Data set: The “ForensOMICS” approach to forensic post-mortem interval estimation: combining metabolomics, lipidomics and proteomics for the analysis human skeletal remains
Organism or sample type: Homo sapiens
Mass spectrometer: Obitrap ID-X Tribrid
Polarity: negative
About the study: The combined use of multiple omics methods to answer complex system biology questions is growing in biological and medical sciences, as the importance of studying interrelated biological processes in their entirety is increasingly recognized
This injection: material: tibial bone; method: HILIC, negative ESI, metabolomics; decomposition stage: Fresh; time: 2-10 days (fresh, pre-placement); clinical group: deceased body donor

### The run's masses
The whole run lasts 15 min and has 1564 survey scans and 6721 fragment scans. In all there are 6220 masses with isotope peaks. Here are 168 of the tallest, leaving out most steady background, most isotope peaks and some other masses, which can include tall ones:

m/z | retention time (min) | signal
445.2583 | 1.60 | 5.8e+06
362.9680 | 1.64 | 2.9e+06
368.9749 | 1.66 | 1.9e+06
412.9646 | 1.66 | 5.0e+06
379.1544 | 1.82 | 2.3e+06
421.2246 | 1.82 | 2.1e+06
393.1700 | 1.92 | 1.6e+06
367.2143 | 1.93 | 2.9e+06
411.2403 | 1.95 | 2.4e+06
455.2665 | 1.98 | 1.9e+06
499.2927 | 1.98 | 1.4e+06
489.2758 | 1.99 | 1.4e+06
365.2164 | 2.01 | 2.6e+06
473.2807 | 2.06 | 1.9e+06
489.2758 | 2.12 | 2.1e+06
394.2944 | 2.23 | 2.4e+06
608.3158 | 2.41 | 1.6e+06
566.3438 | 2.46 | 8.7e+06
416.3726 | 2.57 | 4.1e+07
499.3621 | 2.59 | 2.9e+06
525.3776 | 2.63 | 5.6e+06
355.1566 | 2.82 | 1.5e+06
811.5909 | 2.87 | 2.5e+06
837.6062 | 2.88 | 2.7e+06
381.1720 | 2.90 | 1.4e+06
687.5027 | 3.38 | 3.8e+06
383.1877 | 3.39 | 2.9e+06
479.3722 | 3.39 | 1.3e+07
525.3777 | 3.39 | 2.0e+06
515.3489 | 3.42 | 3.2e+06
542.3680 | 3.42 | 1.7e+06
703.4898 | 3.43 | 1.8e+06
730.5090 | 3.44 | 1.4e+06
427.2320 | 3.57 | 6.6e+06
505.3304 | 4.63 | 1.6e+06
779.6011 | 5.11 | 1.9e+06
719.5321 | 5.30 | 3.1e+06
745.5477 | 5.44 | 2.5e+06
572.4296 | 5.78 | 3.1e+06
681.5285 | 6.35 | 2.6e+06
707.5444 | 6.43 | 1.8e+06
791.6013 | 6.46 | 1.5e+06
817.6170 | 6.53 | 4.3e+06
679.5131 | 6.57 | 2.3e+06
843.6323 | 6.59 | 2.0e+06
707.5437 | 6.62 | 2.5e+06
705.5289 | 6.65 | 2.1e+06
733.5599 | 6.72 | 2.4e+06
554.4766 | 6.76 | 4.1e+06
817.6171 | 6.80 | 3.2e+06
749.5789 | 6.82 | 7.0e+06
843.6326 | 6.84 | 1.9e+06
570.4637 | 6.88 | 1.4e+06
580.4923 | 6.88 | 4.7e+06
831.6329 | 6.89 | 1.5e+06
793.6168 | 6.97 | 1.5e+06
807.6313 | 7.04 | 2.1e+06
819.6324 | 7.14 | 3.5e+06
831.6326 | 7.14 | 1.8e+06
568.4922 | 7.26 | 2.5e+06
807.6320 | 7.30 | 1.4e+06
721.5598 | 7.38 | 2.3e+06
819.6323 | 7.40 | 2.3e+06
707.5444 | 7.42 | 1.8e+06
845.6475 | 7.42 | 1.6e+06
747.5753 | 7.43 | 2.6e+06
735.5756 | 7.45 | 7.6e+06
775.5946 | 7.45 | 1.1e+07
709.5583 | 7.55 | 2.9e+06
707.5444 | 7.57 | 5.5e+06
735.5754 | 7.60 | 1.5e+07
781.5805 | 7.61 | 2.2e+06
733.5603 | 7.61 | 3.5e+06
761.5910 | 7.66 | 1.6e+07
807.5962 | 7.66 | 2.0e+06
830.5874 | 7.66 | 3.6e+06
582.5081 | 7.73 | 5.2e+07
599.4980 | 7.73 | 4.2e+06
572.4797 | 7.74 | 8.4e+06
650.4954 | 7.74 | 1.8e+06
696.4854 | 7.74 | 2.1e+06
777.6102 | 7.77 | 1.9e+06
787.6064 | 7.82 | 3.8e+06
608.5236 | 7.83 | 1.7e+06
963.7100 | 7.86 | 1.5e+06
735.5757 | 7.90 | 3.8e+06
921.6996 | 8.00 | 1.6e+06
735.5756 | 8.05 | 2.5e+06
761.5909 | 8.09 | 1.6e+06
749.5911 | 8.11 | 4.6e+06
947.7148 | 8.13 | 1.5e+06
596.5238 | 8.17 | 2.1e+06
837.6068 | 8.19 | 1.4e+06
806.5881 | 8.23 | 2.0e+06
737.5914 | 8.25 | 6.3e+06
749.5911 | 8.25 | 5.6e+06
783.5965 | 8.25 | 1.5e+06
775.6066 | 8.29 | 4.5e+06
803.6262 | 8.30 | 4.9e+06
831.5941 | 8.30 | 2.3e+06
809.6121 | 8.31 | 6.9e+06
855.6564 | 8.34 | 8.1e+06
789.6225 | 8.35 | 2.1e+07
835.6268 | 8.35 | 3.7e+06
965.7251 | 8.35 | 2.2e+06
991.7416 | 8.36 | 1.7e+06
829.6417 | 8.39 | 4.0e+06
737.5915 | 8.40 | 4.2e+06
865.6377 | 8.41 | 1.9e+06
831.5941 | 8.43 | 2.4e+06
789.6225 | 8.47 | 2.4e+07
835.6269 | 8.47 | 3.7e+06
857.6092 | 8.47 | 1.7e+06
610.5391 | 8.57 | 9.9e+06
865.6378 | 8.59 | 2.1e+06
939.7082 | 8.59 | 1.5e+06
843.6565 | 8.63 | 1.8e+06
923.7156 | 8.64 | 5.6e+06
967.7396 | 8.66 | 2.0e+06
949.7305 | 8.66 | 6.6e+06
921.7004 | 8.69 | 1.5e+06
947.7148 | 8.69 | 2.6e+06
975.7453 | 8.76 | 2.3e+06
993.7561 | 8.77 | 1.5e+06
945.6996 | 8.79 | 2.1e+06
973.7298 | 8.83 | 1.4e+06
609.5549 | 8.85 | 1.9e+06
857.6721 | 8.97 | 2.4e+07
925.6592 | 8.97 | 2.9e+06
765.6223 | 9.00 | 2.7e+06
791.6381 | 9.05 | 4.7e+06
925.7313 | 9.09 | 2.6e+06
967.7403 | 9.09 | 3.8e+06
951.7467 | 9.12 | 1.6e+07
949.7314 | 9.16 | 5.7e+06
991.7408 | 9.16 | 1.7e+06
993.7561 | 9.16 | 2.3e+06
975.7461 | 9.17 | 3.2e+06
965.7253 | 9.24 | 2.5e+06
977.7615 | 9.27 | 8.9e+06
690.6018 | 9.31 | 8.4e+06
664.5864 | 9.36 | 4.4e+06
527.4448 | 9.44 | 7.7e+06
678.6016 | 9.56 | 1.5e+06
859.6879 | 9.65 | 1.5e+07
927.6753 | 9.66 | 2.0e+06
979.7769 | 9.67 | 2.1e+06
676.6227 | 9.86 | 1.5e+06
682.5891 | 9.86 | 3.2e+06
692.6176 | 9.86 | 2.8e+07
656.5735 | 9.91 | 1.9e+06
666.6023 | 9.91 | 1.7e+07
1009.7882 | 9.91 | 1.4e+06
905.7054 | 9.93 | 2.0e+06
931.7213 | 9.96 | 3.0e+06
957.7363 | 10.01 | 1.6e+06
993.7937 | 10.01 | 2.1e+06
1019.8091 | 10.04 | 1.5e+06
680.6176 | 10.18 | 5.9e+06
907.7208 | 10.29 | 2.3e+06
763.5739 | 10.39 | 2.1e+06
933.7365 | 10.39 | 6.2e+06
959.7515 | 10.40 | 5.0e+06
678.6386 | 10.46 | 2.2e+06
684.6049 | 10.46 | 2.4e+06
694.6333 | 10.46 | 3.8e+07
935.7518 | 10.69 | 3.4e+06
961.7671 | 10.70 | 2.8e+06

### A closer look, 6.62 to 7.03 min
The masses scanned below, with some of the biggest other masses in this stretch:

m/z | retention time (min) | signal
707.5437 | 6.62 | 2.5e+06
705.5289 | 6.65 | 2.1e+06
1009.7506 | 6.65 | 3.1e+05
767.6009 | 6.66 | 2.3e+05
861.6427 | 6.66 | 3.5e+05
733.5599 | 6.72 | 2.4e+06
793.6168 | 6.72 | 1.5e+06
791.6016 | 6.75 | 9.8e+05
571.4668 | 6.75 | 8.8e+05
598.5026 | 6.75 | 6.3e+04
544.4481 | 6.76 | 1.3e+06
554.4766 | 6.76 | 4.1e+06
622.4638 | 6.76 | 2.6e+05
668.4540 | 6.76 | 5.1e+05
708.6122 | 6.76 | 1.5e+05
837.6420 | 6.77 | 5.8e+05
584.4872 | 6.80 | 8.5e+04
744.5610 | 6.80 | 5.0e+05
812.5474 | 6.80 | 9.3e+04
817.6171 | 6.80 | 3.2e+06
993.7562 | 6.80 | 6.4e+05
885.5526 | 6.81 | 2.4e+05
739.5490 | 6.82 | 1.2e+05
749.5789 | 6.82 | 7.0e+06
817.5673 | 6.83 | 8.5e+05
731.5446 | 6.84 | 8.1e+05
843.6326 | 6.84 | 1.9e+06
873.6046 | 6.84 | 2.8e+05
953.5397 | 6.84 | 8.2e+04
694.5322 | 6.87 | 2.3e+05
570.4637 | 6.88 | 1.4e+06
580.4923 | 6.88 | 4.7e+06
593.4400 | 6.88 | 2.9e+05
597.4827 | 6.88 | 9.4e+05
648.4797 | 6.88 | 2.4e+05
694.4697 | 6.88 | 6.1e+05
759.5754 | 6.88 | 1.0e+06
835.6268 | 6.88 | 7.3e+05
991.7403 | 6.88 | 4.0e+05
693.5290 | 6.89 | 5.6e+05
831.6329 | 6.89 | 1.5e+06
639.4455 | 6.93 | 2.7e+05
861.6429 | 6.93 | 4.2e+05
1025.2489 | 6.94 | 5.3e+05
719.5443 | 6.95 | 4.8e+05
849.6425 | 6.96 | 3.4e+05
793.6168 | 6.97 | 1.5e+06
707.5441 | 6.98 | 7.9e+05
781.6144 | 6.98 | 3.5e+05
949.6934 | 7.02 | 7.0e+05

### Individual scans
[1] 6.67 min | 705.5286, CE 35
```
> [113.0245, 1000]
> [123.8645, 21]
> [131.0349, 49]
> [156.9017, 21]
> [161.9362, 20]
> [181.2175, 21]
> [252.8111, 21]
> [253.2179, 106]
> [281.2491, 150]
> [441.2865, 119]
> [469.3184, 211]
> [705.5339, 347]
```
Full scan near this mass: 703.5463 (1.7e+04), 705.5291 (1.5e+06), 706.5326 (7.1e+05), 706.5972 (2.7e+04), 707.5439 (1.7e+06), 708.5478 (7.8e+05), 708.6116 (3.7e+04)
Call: Ion formula probably C42H73O8-.

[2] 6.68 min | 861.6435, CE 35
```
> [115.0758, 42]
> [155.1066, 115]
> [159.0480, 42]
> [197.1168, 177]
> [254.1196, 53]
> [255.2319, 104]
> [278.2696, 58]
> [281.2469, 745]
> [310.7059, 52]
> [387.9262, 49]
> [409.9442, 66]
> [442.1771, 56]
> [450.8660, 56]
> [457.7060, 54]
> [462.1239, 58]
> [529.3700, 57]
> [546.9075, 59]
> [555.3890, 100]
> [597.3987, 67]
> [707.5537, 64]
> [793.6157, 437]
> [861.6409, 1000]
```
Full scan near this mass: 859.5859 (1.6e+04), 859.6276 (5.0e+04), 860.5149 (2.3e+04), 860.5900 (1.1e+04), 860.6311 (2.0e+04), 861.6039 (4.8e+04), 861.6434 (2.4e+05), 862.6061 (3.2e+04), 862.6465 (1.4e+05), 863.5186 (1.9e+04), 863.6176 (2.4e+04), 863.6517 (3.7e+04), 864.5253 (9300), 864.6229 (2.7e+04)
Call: Ion formula probably C51H89O10-.

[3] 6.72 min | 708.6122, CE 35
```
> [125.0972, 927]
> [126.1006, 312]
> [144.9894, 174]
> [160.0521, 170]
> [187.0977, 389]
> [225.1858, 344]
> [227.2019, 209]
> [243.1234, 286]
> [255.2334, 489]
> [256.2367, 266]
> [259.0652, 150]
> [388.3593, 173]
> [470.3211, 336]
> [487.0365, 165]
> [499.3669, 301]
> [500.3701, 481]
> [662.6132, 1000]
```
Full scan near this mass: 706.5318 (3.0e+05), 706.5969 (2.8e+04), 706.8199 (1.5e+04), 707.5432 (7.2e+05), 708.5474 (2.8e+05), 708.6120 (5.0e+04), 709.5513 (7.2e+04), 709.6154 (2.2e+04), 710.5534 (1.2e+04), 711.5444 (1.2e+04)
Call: Ion formula probably C43H82NO6-. This scan alone may not settle the call. The spectrum may be mixed.

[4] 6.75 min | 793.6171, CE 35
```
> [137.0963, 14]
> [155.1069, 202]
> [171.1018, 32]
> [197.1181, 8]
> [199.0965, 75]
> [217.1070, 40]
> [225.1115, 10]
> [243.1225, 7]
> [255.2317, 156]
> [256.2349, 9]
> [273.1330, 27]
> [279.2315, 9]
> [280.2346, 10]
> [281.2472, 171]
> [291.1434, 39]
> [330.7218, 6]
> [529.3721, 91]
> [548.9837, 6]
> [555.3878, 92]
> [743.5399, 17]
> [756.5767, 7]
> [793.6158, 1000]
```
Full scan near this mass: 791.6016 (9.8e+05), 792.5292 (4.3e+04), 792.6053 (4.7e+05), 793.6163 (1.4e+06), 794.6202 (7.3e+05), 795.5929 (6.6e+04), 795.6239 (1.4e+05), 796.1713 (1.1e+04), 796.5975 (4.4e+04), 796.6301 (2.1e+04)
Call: Ion formula probably C47H85O9-.

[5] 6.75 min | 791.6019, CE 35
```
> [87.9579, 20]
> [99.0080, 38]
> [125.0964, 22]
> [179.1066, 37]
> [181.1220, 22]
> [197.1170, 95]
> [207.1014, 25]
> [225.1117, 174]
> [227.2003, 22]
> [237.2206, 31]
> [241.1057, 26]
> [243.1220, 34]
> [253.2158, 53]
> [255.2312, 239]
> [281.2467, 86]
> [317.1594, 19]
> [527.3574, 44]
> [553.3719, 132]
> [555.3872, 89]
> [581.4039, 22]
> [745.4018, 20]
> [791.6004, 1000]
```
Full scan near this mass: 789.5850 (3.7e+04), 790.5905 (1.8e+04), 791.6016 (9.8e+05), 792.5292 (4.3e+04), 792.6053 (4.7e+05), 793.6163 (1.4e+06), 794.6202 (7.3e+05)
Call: Ion formula probably C47H83O9-.

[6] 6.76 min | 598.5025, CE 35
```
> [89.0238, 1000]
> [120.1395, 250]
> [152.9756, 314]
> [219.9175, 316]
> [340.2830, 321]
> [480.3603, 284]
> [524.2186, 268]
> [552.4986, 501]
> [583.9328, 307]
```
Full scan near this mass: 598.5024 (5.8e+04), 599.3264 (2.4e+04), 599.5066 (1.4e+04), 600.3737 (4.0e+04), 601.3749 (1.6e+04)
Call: Neutral losses: CH2O2 to 552.4986. Ion formula probably C35H68NO6-.

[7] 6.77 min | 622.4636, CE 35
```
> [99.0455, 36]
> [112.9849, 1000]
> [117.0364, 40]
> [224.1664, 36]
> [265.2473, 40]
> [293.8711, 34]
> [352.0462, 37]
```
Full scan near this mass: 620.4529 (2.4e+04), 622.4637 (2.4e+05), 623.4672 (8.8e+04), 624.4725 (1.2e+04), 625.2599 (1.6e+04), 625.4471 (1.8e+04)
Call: Ion formula probably C34H65NNaO7-. Another ion of the same compound would help confirm this.

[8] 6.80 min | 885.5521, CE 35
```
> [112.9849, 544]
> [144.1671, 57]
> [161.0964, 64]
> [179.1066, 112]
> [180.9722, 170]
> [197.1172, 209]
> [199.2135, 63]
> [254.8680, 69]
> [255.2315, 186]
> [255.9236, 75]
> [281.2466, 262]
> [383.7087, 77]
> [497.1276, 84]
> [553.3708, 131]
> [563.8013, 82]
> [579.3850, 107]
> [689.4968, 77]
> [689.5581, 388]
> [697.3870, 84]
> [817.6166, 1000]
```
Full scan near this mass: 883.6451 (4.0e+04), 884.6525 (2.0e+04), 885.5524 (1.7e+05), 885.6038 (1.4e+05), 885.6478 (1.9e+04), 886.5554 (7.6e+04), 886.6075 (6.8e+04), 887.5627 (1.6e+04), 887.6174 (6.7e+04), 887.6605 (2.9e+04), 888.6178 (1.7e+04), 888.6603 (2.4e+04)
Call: Ion formula probably C47H82O13P-. This scan alone may not settle the call.

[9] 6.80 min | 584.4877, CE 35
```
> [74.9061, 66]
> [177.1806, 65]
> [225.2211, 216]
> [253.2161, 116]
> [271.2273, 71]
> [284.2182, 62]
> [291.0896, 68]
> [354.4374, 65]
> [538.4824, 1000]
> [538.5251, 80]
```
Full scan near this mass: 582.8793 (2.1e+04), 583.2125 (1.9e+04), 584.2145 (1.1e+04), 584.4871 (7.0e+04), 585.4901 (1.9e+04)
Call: Neutral losses: CH2O2 to 538.4824. Ion formula probably C34H66NO6-.

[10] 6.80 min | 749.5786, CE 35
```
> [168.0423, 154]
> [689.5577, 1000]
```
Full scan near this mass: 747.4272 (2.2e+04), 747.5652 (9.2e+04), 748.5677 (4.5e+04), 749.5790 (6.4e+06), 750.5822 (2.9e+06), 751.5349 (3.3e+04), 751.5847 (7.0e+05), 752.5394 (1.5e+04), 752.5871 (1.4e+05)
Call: Neutral losses: C2H4O2 to 689.5577. Probably SM 34:0;O2, C39H81N2O6P, as [M+HCOO]-.

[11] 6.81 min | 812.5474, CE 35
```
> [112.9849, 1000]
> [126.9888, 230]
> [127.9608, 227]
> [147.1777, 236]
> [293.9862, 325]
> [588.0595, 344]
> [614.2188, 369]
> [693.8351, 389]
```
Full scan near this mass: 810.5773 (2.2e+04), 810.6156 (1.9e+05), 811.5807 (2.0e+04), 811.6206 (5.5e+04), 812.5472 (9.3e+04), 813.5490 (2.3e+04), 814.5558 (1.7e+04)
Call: Ion formula probably C42H79NNaO12-. Another ion of the same compound would help confirm this.

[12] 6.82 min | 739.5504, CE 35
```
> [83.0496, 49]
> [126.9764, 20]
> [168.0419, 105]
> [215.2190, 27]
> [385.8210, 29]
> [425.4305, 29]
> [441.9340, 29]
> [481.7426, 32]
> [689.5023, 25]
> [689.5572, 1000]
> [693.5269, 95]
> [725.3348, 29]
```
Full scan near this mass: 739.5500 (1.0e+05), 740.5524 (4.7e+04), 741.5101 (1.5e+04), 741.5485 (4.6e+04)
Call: Appears at about the same time as scan 10, and together they fit one molecule, C39H81N2O6P, as [M+HCOO]- there and [M+Cl]- here. Going by this scan only: Formula candidates: C39H81ClN2O6P- 0.18. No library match.

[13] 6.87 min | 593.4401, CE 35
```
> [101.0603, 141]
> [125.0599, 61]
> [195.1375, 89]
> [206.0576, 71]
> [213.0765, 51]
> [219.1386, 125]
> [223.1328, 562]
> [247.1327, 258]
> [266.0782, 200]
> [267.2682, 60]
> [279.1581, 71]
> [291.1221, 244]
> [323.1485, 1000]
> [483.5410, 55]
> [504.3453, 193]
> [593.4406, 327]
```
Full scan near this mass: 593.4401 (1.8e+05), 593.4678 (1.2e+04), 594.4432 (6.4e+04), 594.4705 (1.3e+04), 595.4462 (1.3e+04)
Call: C35H61O7-; most likely C35H62O7 as [M-H]-. No structure assigned.

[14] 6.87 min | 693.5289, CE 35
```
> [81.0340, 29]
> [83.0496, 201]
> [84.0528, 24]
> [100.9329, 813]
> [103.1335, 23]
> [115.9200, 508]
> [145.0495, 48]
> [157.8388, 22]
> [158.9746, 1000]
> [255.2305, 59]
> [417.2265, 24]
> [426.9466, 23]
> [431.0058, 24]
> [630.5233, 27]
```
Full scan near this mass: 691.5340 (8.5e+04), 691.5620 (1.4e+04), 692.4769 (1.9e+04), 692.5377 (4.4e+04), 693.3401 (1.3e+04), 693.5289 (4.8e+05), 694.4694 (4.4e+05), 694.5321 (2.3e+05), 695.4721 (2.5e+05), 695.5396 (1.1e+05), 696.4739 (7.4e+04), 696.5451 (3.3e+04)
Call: Likely inorganic or metal-containing ion.

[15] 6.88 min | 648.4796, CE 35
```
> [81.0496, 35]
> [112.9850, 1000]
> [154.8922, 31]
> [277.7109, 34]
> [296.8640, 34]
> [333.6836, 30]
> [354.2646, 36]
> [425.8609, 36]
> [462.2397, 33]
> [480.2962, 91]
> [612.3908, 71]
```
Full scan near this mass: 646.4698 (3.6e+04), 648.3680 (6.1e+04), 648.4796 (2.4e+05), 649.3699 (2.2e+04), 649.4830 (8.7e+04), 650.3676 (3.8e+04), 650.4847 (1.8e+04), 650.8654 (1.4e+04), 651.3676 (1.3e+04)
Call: Ion formula probably C36H67NNaO7-. Another ion of the same compound would help confirm this.

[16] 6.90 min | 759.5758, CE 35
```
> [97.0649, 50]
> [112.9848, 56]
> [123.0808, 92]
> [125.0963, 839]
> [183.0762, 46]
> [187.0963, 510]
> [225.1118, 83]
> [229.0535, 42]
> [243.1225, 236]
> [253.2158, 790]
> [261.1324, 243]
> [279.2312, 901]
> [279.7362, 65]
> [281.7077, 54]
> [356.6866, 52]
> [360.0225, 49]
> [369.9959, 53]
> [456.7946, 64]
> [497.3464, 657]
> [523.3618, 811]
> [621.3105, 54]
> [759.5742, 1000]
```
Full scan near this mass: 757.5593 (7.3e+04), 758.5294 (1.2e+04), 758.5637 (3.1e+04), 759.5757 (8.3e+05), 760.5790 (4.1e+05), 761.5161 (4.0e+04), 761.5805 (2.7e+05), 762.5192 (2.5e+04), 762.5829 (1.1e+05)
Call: Ion formula probably C46H79O8-.

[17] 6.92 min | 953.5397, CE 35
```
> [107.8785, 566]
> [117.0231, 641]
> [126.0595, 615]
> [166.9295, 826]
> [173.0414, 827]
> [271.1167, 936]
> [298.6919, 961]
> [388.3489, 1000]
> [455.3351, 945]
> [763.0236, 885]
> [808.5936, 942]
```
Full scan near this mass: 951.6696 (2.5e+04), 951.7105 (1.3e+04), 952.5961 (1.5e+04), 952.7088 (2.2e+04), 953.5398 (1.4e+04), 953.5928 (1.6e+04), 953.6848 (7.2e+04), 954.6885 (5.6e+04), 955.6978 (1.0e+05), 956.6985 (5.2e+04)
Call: Ion formula probably C48H83NaO15P-. Another ion of the same compound would help confirm this. Much of the strong signal is not assigned to this ion. The spectrum may be mixed.

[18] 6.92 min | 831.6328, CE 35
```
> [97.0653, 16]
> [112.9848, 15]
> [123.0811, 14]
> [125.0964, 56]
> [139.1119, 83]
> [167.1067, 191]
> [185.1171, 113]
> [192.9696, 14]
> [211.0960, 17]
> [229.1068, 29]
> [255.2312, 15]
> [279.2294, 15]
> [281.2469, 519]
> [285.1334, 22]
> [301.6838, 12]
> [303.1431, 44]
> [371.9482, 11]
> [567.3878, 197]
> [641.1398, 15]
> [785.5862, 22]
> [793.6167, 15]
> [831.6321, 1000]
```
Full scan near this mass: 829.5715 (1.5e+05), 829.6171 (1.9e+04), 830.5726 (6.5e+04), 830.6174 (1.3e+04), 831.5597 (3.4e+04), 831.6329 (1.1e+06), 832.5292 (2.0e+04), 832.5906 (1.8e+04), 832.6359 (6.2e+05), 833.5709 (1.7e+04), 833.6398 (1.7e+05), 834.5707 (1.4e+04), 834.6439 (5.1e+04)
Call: Ion formula probably C50H87O9-.

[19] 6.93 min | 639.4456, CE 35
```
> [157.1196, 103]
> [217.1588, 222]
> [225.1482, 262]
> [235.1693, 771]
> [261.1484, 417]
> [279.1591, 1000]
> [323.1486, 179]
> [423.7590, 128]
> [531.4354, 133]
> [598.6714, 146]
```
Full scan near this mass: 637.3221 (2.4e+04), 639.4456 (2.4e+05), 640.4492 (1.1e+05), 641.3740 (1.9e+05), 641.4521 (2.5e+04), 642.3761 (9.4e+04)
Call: Ion formula probably C36H63O9-.

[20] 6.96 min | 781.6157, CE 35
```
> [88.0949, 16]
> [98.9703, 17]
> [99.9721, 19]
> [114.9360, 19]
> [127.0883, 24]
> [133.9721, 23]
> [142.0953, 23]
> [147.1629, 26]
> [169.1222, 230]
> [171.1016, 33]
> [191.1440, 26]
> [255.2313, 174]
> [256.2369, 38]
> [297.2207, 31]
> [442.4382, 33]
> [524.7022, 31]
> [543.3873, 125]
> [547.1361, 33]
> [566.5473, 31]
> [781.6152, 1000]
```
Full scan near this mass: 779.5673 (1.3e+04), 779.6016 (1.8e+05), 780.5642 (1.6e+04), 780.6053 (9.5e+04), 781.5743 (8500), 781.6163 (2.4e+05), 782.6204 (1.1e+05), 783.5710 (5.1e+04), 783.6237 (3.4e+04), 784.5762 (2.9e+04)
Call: Ion formula probably C46H83O9-.

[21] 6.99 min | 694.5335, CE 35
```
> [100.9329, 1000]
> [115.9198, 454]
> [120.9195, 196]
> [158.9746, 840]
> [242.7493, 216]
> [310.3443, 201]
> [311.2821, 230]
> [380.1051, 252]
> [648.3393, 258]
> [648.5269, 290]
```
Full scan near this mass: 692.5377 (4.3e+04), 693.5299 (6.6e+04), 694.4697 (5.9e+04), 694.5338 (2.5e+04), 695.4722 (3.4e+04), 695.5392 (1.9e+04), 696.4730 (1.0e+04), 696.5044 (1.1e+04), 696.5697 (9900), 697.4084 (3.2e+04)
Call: Likely inorganic or metal-containing ion. The spectrum may be mixed.

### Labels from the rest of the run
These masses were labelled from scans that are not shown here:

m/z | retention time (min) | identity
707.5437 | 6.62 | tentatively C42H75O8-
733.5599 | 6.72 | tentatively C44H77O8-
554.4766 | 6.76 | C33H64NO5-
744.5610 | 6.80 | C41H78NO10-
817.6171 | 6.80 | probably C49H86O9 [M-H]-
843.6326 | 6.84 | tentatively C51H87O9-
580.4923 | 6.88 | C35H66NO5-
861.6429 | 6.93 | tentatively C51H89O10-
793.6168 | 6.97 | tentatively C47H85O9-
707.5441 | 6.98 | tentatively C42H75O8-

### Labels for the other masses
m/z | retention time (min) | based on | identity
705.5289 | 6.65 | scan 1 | tentatively C42H73O8-
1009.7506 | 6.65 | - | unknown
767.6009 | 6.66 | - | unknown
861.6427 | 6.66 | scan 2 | tentatively C51H89O10-
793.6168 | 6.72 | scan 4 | tentatively C47H85O9-
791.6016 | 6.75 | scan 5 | tentatively C47H83O9-
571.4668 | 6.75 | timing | probably [M+NO3]- of the molecule that gives 554.4766 (C32H63NO3)
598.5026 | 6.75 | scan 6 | tentatively C35H68NO6-
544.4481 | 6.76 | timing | probably [M+Cl]- of the molecule that gives 554.4766 (C32H63NO3)
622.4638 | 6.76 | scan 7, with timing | probably [M+HCOO+HCOONa]- of the molecule that gives 554.4766 (C32H63NO3)
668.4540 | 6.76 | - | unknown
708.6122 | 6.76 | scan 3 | tentatively C43H82NO6- (the spectrum may be mixed)
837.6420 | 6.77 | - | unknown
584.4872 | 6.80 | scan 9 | tentatively C34H66NO6-
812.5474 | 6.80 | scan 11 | tentatively C42H79NNaO12-
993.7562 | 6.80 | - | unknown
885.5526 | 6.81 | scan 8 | tentatively C47H82O13P-
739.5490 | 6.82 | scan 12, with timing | probably [M+Cl]- of the molecule that gives 749.5789 (likely SM 34:0;O2)
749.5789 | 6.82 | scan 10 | likely SM 34:0;O2, C39H81N2O6P [M+HCOO]-
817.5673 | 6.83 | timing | probably [M+HCOO+HCOONa]- of the molecule that gives 749.5789 (likely SM 34:0;O2)
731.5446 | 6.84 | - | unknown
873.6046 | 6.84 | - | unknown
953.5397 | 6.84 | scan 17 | tentatively C48H83NaO15P- (the spectrum may be mixed)
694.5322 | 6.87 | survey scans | probably an isotope peak of 693.5290
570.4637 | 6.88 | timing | probably [M+Cl]- of the molecule that gives 580.4923 (C34H65NO3)
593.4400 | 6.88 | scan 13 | probably C35H62O7 [M-H]-
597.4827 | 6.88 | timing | probably [M+NO3]- of the molecule that gives 580.4923 (C34H65NO3)
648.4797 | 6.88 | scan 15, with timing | probably [M+HCOO+HCOONa]- of the molecule that gives 580.4923 (C34H65NO3)
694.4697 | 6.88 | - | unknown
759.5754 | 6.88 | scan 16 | tentatively C46H79O8-
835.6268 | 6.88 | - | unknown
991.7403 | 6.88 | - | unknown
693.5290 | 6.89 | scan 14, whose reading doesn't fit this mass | unknown
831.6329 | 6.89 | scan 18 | tentatively C50H87O9-
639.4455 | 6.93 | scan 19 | tentatively C36H63O9-
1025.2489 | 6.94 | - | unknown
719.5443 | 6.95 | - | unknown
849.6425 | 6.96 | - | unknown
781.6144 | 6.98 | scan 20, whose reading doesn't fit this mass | unknown
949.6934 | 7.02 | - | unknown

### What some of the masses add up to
- At 6.76 min, 4 masses probably come from one molecule, C32H63NO3: 554.4766 [M+HCOO]-, 544.4481 [M+Cl]-, 571.4668 [M+NO3]- and 622.4638 [M+HCOO+HCOONa]-.
- At 6.82 min, 3 masses probably come from one molecule, likely SM 34:0;O2 (C39H81N2O6P): 749.5789 [M+HCOO]-, 739.5490 [M+Cl]- and 817.5673 [M+HCOO+HCOONa]-.
- At 6.88 min, 4 masses probably come from one molecule, C34H65NO3: 580.4923 [M+HCOO]-, 570.4637 [M+Cl]-, 597.4827 [M+NO3]- and 648.4797 [M+HCOO+HCOONa]-.